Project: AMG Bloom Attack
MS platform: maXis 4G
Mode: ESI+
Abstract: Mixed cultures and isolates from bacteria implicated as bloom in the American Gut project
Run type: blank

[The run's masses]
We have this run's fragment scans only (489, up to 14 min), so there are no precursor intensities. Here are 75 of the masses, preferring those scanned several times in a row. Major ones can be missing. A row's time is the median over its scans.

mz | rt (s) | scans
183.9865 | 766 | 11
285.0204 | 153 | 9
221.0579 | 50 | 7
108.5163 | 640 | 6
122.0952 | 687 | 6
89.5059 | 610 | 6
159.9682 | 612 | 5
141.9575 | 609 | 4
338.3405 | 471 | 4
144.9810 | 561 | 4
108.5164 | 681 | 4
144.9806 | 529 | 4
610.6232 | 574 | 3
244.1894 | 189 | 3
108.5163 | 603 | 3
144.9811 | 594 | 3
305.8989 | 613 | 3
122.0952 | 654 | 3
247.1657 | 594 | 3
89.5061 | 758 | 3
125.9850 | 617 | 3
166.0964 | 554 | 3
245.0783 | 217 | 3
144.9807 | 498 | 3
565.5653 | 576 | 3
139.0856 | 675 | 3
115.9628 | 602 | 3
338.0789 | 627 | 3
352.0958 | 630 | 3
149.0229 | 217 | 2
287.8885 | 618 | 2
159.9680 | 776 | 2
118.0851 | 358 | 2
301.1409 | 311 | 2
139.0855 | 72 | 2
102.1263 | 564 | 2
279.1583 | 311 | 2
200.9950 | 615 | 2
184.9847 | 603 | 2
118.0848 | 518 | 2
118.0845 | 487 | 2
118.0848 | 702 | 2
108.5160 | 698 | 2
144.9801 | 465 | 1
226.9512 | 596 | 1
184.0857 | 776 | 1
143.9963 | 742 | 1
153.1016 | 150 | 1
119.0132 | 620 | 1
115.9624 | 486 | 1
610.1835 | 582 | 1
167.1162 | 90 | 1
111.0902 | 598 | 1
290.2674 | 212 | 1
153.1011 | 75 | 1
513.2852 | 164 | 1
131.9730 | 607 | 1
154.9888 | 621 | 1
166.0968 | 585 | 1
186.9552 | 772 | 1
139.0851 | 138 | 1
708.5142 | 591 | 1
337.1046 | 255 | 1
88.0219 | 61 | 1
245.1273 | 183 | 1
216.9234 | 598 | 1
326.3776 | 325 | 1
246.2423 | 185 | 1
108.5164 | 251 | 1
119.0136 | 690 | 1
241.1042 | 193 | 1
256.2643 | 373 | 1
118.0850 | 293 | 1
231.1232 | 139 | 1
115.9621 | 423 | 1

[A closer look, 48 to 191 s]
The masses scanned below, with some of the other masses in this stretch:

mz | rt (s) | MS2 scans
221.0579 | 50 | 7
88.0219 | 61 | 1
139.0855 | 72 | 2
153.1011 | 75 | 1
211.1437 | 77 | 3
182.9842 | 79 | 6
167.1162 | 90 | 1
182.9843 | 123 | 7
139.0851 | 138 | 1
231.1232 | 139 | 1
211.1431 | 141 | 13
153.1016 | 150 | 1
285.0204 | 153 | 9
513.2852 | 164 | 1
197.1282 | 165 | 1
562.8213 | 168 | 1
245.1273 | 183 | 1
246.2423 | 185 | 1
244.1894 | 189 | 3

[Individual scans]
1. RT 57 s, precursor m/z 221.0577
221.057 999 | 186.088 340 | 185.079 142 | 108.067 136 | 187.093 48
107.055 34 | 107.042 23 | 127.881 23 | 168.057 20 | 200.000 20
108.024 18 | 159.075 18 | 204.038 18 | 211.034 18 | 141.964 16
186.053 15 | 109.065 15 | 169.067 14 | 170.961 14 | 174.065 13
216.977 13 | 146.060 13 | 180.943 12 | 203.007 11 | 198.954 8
Ion C10H10ClN4+, likely [M+H]+ of C10H9ClN4; structure open. This scan alone may not settle the call.
Possible structures for C10H9ClN4 [M+H]+ (probability): 4-N-(6-chloropyridazin-3-yl)benzene-1,4-diamine, Nc1ccc(Nc2ccc(Cl)nn2)cc1 (23%); 4-N-(5-chloropyrimidin-2-yl)benzene-1,4-diamine, Nc1ccc(Nc2ncc(Cl)cn2)cc1 (3%); Nc1ccc(Nc2nccc(Cl)n2)cc1 (in silico) (3%); something else (71%)

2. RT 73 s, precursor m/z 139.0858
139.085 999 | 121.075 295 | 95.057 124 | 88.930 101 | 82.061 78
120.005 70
Ion formula C7H11N2O+; adduct and structure open. This scan alone may not settle the call.

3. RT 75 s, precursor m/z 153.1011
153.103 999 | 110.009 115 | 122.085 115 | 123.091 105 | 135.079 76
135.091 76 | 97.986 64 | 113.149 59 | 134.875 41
Ion formula C8H13N2O+; adduct and structure open. This scan alone may not settle the call.

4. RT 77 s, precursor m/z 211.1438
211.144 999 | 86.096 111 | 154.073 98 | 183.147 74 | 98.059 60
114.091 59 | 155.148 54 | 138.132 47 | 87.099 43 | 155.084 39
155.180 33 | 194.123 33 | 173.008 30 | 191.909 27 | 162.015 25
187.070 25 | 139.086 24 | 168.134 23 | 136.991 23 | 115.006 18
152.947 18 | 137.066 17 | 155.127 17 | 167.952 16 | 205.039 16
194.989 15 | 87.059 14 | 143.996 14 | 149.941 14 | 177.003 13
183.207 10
Tentatively Cyclo(proline-leucine), CC(C)CC1NC(=O)C2CCCN2C1=O or a related isomer (C11H18N2O2, [M+H]+).

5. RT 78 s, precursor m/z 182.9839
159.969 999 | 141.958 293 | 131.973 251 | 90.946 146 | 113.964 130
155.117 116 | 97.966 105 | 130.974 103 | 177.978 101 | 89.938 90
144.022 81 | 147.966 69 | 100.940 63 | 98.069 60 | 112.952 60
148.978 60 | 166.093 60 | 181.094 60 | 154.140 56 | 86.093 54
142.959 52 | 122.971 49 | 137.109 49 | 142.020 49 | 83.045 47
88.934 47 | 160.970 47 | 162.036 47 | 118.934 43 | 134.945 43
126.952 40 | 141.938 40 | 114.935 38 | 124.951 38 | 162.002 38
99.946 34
Reads as inorganic or metal-containing ion. This scan alone may not settle the call.

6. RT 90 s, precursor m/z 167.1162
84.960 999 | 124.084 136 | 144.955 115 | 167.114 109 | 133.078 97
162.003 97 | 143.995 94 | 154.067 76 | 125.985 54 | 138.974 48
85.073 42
Tentative composition C9H15N2O+. This scan alone may not settle the call. Much of the strong signal is not assigned to this ion.

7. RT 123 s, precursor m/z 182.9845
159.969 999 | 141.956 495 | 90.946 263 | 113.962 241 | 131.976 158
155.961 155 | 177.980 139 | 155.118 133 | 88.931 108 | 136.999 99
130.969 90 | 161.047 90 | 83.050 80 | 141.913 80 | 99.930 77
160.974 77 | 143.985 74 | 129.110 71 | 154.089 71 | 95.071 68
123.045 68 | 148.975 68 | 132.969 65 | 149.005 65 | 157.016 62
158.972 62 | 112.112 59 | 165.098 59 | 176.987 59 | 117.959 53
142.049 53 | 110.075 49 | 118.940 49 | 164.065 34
Reads as inorganic or metal-containing ion. This scan alone may not settle the call.

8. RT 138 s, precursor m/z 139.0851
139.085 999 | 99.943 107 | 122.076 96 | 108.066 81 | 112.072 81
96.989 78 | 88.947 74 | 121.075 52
Ion formula C7H11N2O+; adduct and structure open. This scan alone may not settle the call.

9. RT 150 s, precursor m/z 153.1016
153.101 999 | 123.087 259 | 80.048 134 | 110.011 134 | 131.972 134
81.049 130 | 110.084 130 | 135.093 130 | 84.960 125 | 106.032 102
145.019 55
Tentative composition C8H13N2O+. This scan alone may not settle the call.

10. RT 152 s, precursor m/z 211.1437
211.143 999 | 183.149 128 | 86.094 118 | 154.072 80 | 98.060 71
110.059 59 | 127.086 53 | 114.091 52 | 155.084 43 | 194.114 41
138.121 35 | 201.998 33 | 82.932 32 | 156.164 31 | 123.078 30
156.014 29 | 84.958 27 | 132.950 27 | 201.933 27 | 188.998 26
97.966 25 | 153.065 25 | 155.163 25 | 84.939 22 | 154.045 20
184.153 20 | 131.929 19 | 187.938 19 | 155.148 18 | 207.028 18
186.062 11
Tentatively Cyclo(proline-leucine), CC(C)CC1NC(=O)C2CCCN2C1=O or a related isomer (C11H18N2O2, [M+H]+).

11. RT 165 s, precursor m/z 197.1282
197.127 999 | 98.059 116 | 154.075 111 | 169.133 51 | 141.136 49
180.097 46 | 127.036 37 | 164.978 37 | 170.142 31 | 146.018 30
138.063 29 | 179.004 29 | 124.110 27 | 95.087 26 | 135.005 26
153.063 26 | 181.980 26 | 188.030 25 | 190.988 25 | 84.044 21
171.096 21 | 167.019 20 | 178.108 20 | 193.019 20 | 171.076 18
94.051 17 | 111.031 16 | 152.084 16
Tentative composition C10H17N2O2+.

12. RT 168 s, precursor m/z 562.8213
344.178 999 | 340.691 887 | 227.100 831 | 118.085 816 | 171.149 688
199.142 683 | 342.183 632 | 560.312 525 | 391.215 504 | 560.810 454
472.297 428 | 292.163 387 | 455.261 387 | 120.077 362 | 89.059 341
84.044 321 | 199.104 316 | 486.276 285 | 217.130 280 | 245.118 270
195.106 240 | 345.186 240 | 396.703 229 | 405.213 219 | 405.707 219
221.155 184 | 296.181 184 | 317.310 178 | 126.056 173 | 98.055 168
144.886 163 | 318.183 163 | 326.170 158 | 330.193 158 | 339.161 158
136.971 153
Unassigned.

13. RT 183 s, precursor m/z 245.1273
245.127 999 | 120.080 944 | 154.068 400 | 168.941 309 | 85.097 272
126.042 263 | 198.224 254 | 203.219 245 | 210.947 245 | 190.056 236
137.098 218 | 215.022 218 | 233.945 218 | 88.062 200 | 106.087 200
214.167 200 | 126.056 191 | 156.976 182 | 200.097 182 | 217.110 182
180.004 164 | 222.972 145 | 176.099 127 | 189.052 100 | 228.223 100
Tentative composition C14H17N2O2+. This scan alone may not settle the call. Much of the strong signal is not assigned to this ion.

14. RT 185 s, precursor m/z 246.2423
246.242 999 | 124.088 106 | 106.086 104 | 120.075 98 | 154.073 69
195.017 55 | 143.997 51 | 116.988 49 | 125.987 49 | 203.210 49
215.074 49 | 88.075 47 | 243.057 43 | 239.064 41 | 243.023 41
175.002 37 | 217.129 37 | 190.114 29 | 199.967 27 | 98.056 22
Tentative composition C14H32NO2+. This scan alone may not settle the call.

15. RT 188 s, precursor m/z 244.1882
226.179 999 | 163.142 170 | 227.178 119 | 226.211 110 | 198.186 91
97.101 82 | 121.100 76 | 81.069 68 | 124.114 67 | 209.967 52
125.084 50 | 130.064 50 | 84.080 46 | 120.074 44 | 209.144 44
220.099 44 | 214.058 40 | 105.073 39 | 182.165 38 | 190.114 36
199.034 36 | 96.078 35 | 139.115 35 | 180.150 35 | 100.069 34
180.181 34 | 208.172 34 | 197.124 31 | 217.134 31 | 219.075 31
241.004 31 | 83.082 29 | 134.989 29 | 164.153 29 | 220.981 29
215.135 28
Ion C13H26NO3+, likely [M+H]+ of C13H25NO3; structure open. This scan alone may not settle the call.
Assigned peaks: m/z 81.069 C6H9+; m/z 84.080 C5H10N+; m/z 97.101 C7H13+; m/z 121.100 C9H13+; m/z 198.186 C12H24NO+; m/z 226.179 C13H24NO2+

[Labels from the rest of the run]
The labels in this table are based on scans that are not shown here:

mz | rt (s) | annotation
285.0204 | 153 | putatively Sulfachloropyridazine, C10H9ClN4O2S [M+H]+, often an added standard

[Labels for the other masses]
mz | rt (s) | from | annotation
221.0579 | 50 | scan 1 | probably C10H9ClN4 [M+H]+
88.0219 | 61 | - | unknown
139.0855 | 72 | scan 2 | probably C7H11N2O+
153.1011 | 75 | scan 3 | probably C8H13N2O+
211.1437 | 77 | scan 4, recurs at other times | tentatively Cyclo(proline-leucine) or an isomer, C11H18N2O2 [M+H]+ (perhaps background, or a peak's tail)
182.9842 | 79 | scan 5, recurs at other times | probably an inorganic or metal-containing ion (perhaps background, or a peak's tail)
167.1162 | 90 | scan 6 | tentatively C9H15N2O+ (the spectrum may be mixed)
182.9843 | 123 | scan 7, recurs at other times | probably an inorganic or metal-containing ion (perhaps background, or a peak's tail)
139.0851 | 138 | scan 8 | probably C7H11N2O+
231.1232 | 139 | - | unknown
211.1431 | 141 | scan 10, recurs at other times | tentatively Cyclo(proline-leucine) or an isomer, C11H18N2O2 [M+H]+ (perhaps background, or a peak's tail)
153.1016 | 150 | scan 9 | tentatively C8H13N2O+
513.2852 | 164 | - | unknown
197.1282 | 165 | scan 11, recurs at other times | tentatively C10H17N2O2+ (perhaps background, or a peak's tail)
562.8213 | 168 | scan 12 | unknown
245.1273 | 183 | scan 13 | tentatively C14H17N2O2+ (the spectrum may be mixed)
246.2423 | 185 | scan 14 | tentatively C14H32NO2+
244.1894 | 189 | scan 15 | probably C13H25NO3 [M+H]+